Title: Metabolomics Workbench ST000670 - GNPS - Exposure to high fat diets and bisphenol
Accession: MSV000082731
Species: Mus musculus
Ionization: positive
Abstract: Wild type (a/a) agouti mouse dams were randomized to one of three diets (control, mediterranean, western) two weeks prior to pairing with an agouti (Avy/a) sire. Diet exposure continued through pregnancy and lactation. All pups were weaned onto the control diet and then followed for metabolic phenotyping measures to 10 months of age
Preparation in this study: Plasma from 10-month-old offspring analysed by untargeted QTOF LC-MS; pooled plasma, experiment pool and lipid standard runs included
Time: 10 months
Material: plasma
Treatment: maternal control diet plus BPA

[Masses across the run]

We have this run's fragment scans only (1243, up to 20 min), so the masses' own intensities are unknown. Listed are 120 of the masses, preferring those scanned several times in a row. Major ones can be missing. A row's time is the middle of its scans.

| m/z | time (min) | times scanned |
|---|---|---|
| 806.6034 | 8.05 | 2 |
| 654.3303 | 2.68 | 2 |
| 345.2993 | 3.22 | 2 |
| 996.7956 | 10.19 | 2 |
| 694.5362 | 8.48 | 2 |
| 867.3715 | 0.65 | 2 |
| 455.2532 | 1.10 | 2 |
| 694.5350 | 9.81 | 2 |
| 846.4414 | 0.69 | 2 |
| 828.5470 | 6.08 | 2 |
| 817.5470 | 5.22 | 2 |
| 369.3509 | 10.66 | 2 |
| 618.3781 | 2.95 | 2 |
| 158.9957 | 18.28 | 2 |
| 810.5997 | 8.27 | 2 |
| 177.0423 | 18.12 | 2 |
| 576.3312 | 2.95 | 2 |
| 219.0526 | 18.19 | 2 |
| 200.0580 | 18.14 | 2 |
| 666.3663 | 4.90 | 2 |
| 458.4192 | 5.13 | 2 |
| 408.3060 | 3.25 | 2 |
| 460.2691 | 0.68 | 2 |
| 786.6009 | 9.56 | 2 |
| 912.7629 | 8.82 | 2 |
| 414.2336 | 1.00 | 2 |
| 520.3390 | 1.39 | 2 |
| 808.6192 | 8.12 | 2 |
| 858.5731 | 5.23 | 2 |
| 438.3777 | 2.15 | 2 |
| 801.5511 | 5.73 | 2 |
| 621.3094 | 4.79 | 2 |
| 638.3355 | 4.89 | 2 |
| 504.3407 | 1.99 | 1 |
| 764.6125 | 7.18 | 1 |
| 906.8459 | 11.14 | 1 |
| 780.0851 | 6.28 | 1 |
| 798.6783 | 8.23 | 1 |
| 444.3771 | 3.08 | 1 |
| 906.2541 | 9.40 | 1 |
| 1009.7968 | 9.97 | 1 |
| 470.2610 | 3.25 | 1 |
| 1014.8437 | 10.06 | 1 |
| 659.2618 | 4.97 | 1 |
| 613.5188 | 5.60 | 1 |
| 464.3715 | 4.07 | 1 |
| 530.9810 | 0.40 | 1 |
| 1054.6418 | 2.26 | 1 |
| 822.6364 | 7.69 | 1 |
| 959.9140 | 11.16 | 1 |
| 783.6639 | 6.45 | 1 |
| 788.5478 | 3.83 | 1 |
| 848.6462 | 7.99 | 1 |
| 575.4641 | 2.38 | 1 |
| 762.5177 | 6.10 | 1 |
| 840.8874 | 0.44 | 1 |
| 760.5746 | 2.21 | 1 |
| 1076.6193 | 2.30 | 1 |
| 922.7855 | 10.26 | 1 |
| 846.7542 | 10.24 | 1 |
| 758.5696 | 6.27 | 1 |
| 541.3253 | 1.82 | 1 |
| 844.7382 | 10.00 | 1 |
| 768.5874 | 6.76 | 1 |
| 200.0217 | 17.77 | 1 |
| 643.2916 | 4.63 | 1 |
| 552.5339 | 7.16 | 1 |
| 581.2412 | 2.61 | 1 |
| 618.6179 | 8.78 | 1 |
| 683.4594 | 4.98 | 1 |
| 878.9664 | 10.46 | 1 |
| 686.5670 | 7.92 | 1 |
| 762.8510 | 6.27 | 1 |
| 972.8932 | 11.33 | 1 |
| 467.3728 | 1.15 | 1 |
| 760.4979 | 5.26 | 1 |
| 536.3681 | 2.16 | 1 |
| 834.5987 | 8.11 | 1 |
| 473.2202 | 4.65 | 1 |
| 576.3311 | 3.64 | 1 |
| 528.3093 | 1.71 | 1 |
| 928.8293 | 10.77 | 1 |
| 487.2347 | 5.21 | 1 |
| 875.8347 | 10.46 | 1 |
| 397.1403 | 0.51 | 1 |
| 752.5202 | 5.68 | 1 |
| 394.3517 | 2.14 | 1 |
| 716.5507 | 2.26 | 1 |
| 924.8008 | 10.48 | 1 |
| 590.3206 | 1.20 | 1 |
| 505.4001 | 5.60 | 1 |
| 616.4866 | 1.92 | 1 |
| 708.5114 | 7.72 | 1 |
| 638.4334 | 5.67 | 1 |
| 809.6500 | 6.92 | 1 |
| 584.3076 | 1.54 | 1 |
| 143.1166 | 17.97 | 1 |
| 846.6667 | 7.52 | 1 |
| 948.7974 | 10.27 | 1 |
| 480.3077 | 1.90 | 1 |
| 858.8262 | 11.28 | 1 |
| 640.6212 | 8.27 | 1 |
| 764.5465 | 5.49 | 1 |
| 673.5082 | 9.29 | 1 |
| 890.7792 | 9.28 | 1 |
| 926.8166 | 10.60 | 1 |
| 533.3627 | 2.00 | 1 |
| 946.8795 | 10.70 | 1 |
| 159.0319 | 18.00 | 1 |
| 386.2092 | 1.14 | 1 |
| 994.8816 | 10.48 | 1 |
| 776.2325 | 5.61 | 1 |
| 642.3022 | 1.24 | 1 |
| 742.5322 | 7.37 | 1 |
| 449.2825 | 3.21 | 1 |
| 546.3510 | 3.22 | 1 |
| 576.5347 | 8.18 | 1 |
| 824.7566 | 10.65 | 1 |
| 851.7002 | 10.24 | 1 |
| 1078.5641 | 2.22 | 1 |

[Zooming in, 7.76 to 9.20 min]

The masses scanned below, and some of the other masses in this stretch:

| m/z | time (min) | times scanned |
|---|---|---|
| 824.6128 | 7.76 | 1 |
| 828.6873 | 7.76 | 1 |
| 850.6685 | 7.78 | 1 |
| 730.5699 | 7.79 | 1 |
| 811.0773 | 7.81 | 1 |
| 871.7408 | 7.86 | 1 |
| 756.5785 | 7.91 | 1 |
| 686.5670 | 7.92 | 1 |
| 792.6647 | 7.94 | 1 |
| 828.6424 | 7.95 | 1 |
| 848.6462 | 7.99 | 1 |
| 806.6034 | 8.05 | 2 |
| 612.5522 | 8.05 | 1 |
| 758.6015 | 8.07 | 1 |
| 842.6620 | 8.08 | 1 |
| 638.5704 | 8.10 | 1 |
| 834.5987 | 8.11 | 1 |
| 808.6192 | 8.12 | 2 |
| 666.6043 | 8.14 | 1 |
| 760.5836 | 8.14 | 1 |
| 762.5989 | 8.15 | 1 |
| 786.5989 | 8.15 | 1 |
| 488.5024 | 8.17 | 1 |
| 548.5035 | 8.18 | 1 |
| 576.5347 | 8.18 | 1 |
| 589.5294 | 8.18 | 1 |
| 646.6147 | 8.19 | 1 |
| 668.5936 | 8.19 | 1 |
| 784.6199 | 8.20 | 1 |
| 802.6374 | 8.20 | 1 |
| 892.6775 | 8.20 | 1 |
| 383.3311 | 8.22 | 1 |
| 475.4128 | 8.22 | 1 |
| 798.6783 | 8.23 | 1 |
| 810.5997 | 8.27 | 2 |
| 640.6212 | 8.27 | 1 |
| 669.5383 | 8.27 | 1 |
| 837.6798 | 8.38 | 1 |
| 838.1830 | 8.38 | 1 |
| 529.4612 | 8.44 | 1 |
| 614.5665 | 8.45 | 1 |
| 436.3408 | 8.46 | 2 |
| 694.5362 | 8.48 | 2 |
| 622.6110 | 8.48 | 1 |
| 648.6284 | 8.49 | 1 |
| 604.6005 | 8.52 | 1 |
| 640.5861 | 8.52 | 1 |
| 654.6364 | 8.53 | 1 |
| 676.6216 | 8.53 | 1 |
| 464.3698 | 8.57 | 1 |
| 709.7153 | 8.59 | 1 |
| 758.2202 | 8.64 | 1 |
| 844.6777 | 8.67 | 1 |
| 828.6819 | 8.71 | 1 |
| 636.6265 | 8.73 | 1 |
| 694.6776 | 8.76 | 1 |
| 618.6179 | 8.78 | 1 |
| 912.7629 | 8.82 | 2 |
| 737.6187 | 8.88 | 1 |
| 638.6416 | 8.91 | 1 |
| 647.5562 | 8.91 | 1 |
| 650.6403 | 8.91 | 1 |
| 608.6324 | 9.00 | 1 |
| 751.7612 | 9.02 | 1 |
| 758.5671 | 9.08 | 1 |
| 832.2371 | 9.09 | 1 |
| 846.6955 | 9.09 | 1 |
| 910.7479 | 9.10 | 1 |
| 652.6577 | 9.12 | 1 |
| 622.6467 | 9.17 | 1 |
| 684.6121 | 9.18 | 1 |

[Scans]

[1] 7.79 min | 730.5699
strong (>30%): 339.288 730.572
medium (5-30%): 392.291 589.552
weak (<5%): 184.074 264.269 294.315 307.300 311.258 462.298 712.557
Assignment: Ion formula C41H81NO7P+; adduct and structure open. Likely class: Glycerophospholipids.
Peak assignments: m/z 184.074 C5H15NO4P+; m/z 264.269 C18H34N+; m/z 294.315 C20H40N+; m/z 307.300 C21H39O+; m/z 311.258 C19H35O3+; m/z 339.288 C21H39O3+; m/z 462.298 C23H45NO6P+; m/z 589.552 C39H73O3+; m/z 712.557 C41H79NO6P+; m/z 730.572 C41H81NO7P+ (precursor)

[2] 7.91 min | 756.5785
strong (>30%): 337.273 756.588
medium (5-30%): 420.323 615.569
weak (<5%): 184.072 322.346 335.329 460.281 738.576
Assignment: Formula candidates: C46H78NO7+, score 0.09. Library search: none.

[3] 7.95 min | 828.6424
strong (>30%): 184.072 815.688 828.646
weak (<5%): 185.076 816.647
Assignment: Tentative composition C47H91NO8P+.

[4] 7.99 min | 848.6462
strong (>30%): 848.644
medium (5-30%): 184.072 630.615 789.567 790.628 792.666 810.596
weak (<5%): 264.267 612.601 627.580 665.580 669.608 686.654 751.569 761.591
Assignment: ether phosphatidylcholine; PC O-42:6; C50H90NO7P; [M+H]+.
Peak assignments: m/z 184.072 C5H15NO4P+; m/z 264.267 C18H34N+; m/z 630.615 C42H80NO2+; m/z 848.644 C50H91NO7P+ (precursor)

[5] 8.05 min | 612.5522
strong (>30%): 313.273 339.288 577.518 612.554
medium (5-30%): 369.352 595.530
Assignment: [M+NH4]+ of DG 16:0_18:1, C37H70O5 (rule-based lipid annotation).
Peak assignments: m/z 313.273 C19H37O3+; m/z 339.288 C21H39O3+; m/z 577.518 C37H69O4+; m/z 595.530 C37H71O5+; m/z 612.554 C37H74NO5+ (precursor)

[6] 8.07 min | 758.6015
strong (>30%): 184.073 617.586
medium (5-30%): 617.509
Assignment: Ion formula C43H85NO7P+; adduct and structure open. Likely class: Glycerophospholipids.
Peak assignments: m/z 184.073 C5H15NO4P+; m/z 617.586 C41H77O3+

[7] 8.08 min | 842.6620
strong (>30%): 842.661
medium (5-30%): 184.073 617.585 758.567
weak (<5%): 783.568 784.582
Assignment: phosphatidylcholine; PC 40:2; C48H92NO8P; [M+H]+.
Peak assignments: m/z 184.073 C5H15NO4P+; m/z 617.585 C41H77O3+; m/z 758.567 C42H81NO8P+; m/z 784.582 C44H83NO8P+; m/z 842.661 C48H93NO8P+ (precursor)

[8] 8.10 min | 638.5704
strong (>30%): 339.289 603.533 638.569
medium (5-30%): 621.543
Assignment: Fragments are those of a diacylglycerol. Mass fits DG 18:1_18:1, C39H72O5, as [M+NH4]+.
Peak assignments: m/z 339.289 C21H39O3+; m/z 603.533 C39H71O4+; m/z 621.543 C39H73O5+; m/z 638.569 C39H76NO5+ (precursor)

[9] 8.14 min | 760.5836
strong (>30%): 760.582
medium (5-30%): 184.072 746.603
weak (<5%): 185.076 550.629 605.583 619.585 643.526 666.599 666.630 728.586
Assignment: [M+H]+ of PC 34:1, C42H82NO8P (rule-based lipid annotation).
Peak assignments: m/z 184.072 C5H15NO4P+; m/z 550.629 C38H80N+; m/z 605.583 C40H77O3+; m/z 643.526 C41H71O5+; m/z 666.599 C41H80NO5+; m/z 760.582 C42H83NO8P+ (precursor)

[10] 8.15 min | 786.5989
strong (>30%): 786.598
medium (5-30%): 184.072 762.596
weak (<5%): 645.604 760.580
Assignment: Tentative composition C44H85NO8P+. Likely class: Glycerophospholipids.
Peak assignments: m/z 184.072 C5H15NO4P+; m/z 760.580 C42H83NO8P+; m/z 786.598 C44H85NO8P+ (precursor)

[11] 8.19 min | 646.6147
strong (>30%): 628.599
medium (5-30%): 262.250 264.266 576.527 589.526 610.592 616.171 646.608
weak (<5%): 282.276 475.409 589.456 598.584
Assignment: C42H80NO3+; most likely C42H79NO3 as [M+H]+. No structure assigned. Likely class: Sphingolipids. A better scan would help confirm this.
Peak assignments: m/z 264.266 C18H34N+; m/z 610.592 C42H76NO+; m/z 628.599 C42H78NO2+; m/z 646.608 C42H80NO3+ (precursor)

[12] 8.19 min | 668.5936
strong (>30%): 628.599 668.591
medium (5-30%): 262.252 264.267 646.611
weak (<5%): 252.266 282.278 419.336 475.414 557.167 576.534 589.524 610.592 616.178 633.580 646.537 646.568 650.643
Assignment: Appears at about the same time as scan 11, and together they fit one molecule, C42H79NO3, as [M+H]+ there and [M+Na]+ here. The ion is then C42H79NNaO3+.
Peak assignments: m/z 262.252 C18H32N+; m/z 282.278 C18H36NO+; m/z 668.591 C42H79NNaO3+ (precursor)

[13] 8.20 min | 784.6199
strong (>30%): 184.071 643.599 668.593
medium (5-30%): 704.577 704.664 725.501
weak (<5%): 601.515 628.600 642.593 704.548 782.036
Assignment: Tentative composition C45H87NO7P+.
Peak assignments: m/z 601.515 C39H69O4+; m/z 628.600 C42H78NO2+; m/z 643.599 C43H79O3+

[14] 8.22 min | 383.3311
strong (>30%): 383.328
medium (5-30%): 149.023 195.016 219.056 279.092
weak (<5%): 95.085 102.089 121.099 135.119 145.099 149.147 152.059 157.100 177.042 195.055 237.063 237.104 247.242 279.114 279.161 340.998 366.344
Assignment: Tentative composition C27H43O+. The call may need more than this one scan.

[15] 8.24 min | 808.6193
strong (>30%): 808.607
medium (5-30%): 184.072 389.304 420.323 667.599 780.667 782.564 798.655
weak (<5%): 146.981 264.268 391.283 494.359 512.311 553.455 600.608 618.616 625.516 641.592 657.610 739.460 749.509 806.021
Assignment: Ion formula C47H87NO7P+; adduct and structure open. Likely class: Glycerophospholipids.
Peak assignments: m/z 184.072 C5H15NO4P+; m/z 264.268 C18H34N+; m/z 389.304 C25H41O3+; m/z 391.283 C24H39O4+; m/z 494.359 C25H53NO6P+; m/z 512.311 C27H47NO6P+; m/z 553.455 C30H66O6P+; m/z 600.608 C41H78NO+; m/z 618.616 C41H80NO2+; m/z 667.599 C45H79O3+

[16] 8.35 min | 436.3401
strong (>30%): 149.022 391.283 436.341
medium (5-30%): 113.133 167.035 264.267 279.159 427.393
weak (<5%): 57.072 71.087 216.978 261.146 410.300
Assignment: C26H46NO4+; most likely C26H42O4 as [M+NH4]+. No structure assigned.
Peak assignments: m/z 113.133 C8H17+; m/z 149.022 C8H5O3+; m/z 264.267 C18H34N+; m/z 279.159 C16H23O4+; m/z 391.283 C24H39O4+; m/z 436.341 C26H46NO4+ (precursor)

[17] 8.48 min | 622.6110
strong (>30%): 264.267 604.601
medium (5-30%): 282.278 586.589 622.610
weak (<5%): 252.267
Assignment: ceramide; Cer 18:1;O2/22:0; C40H79NO3; [M+H]+.
Peak assignments: m/z 252.267 C17H34N+; m/z 264.267 C18H34N+; m/z 282.278 C18H36NO+; m/z 586.589 C40H76NO+; m/z 604.601 C40H78NO2+; m/z 622.610 C40H80NO3+ (precursor)

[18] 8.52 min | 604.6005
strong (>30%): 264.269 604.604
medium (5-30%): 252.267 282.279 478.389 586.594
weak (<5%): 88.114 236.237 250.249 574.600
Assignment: Appears at about the same time as scan 17, and together they fit one molecule, C40H79NO3, as [M+H]+ there and [M+H-H2O]+ here. That would make the ion C40H78NO2+.
Peak assignments: m/z 236.237 C16H30N+; m/z 252.267 C17H34N+; m/z 264.269 C18H34N+; m/z 282.279 C18H36NO+; m/z 586.594 C40H76NO+; m/z 604.604 C40H78NO2+ (precursor)

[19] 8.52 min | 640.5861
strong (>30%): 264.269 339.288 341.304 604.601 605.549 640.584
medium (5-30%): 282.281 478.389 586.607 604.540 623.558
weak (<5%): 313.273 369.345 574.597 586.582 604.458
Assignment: Ion formula C39H78NO5+; adduct and structure open. Likely class: Glycerolipids.
Peak assignments: m/z 264.269 C18H34N+; m/z 339.288 C21H39O3+; m/z 341.304 C21H41O3+; m/z 604.540 C39H72O4+•; m/z 605.549 C39H73O4+; m/z 623.558 C39H75O5+; m/z 640.584 C39H78NO5+ (precursor)

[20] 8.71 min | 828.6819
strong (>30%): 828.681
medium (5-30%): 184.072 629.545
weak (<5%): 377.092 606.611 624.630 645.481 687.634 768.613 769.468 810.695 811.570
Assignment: Level 3: PC O-40:2 | C48H94NO7P | [M+H]+.
Peak assignments: m/z 184.072 C5H15NO4P+; m/z 624.630 C40H82NO3+; m/z 645.481 C36H70O7P+; m/z 828.681 C48H95NO7P+ (precursor)

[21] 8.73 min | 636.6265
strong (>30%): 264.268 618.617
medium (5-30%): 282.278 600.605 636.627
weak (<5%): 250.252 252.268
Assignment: ceramide; Cer 18:1;O2/23:0; C41H81NO3; [M+H]+.
Peak assignments: m/z 264.268 C18H34N+; m/z 282.278 C18H36NO+; m/z 600.605 C41H78NO+; m/z 618.617 C41H80NO2+; m/z 636.627 C41H82NO3+ (precursor)

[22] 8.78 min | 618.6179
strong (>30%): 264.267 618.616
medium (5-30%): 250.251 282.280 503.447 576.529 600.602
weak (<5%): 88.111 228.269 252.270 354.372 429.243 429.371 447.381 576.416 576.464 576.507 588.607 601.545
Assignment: Comes out with scan 21, and together they fit one molecule, C41H81NO3, as [M+H]+ there and [M+H-H2O]+ here. The ion is then C41H80NO2+.
Peak assignments: m/z 88.111 C5H14N+; m/z 228.269 C15H34N+; m/z 250.251 C17H32N+; m/z 264.267 C18H34N+; m/z 282.280 C18H36NO+; m/z 354.372 C23H48NO+; m/z 588.607 C40H78NO+; m/z 600.602 C41H78NO+; m/z 618.616 C41H80NO2+ (precursor)

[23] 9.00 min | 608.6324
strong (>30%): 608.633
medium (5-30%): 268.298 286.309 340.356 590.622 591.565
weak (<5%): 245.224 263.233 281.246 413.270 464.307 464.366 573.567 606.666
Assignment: C40H82NO2+; most likely C40H81NO2 as [M+H]+. No structure assigned. Likely class: Fatty Acyls.
Peak assignments: m/z 268.298 C18H38N+; m/z 281.246 C18H33O2+; m/z 286.309 C18H40NO+; m/z 340.356 C22H46NO+; m/z 590.622 C40H80NO+; m/z 608.633 C40H82NO2+ (precursor)

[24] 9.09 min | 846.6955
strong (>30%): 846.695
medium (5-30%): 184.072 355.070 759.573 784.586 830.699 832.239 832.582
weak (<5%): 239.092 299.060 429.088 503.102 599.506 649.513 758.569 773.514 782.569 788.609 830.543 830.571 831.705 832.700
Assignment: Fragments are those of a phosphatidylcholine. Mass fits PC 40:0, C48H96NO8P, as [M+H]+.
Peak assignments: m/z 184.072 C5H15NO4P+; m/z 239.092 C12H15O5+; m/z 649.513 C36H74O7P+; m/z 846.695 C48H97NO8P+ (precursor)

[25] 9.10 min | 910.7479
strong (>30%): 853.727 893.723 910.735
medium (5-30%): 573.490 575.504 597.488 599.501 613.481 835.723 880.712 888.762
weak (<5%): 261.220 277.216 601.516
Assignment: Ion formula C55H101NNaO7+; adduct and structure open. This ion alone may not settle the call.
Peak assignments: m/z 277.216 C18H29O2+; m/z 573.490 C37H65O4+; m/z 575.504 C37H67O4+; m/z 880.712 C54H97NaO7+•; m/z 893.723 C55H98NaO7+; m/z 910.735 C55H101NNaO7+ (precursor)

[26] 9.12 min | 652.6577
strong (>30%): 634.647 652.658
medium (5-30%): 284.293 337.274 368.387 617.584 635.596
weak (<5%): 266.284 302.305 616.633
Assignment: [M+H]+ of Cer 42:0;O2, C42H85NO3; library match, given at the level the spectrum supports. Belongs to ceramide.
Peak assignments: m/z 266.284 C18H36N+; m/z 284.293 C18H38NO+; m/z 302.305 C18H40NO2+; m/z 368.387 C24H50NO+; m/z 634.647 C42H84NO2+; m/z 652.658 C42H86NO3+ (precursor)

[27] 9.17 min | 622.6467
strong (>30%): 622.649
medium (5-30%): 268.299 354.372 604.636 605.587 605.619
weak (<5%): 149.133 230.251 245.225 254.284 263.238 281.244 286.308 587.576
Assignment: Tentative composition C41H84NO2+.
Peak assignments: m/z 254.284 C17H36N+; m/z 268.299 C18H38N+; m/z 286.308 C18H40NO+; m/z 354.372 C23H48NO+; m/z 604.636 C41H82NO+; m/z 605.619 C41H81O2+; m/z 622.649 C41H84NO2+ (precursor)

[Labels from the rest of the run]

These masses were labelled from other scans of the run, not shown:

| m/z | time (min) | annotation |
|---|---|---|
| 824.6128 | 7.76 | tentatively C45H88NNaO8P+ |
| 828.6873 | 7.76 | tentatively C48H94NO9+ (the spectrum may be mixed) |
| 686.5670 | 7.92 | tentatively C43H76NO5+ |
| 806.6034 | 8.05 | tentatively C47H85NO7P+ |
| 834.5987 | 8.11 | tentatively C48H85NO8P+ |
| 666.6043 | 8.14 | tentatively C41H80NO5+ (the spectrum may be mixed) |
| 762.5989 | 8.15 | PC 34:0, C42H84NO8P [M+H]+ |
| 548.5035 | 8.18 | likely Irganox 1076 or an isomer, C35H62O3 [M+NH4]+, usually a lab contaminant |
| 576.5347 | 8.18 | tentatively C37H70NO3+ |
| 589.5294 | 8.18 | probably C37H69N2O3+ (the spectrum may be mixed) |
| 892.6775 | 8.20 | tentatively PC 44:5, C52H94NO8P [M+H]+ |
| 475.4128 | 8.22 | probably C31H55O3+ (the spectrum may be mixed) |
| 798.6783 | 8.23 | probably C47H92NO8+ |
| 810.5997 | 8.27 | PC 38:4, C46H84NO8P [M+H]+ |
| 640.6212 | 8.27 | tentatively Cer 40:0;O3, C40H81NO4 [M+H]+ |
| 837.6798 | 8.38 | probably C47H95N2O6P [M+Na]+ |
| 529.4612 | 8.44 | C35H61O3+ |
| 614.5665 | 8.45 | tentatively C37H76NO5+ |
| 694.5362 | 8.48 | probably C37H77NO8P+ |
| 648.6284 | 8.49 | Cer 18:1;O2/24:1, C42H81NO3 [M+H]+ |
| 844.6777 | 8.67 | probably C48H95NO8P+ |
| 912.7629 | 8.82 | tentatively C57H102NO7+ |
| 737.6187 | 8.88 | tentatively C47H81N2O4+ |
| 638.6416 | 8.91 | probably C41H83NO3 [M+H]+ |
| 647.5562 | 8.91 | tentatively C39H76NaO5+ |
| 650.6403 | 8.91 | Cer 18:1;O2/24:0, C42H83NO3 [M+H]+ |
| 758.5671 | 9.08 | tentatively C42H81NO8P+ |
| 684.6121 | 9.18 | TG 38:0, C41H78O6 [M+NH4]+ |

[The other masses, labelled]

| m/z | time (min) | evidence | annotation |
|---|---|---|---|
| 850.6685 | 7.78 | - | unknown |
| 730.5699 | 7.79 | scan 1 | C41H81NO7P+ |
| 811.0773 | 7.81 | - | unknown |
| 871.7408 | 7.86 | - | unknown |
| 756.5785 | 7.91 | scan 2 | unknown |
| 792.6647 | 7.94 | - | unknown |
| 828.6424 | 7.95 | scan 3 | tentatively C47H91NO8P+ |
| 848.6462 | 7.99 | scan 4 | PC O-42:6, C50H90NO7P [M+H]+ |
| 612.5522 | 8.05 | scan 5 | DG 16:0_18:1, C37H70O5 [M+NH4]+ |
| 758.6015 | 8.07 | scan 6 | C43H85NO7P+ |
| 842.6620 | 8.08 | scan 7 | PC 40:2, C48H92NO8P [M+H]+ |
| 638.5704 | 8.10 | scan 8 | DG 18:1_18:1, C39H72O5 [M+NH4]+ |
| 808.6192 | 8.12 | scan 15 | C47H87NO7P+ |
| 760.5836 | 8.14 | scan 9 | PC 34:1, C42H82NO8P [M+H]+ |
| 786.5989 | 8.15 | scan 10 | tentatively C44H85NO8P+ |
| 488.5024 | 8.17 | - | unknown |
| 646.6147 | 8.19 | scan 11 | probably C42H79NO3 [M+H]+ |
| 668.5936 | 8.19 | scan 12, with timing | probably [M+Na]+ of the molecule that gives 646.6147 (C42H79NO3) |
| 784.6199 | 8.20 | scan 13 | tentatively C45H87NO7P+ |
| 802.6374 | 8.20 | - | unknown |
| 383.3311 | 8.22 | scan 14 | tentatively C27H43O+ |
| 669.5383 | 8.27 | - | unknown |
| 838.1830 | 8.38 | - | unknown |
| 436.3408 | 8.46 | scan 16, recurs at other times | probably C26H42O4 [M+NH4]+ (perhaps background, or a peak's tail) |
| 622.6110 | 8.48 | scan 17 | Cer 18:1;O2/22:0, C40H79NO3 [M+H]+ |
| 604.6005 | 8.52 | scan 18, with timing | probably [M+H-H2O]+ of the molecule that gives 622.6110 (Cer 18:1;O2/22:0) |
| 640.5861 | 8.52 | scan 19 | C39H78NO5+ |
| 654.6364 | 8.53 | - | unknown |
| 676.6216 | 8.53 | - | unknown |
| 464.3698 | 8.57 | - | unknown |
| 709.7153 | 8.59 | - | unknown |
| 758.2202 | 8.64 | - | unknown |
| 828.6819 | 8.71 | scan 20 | PC O-40:2, C48H94NO7P [M+H]+ |
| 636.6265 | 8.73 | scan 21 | Cer 18:1;O2/23:0, C41H81NO3 [M+H]+ |
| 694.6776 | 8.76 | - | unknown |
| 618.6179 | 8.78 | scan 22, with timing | probably [M+H-H2O]+ of the molecule that gives 636.6265 (Cer 18:1;O2/23:0) |
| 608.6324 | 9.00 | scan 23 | probably C40H81NO2 [M+H]+ |
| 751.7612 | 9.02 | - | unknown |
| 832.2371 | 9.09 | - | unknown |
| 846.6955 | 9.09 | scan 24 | PC 40:0, C48H96NO8P [M+H]+ |
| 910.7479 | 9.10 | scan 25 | probably C55H101NNaO7+ |
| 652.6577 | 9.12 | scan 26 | putatively Cer 42:0;O2, C42H85NO3 [M+H]+ |
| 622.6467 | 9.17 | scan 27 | tentatively C41H84NO2+ |

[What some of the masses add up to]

- At 8.19 min, 2 masses probably come from one molecule, C42H79NO3: 646.6147 [M+H]+ and 668.5936 [M+Na]+.
- At 8.48 min, 2 masses probably come from one molecule, Cer 18:1;O2/22:0 (C40H79NO3): 622.6110 [M+H]+ and 604.6005 [M+H-H2O]+.
- At 8.73 min, 2 masses probably come from one molecule, Cer 18:1;O2/23:0 (C41H81NO3): 636.6265 [M+H]+ and 618.6179 [M+H-H2O]+.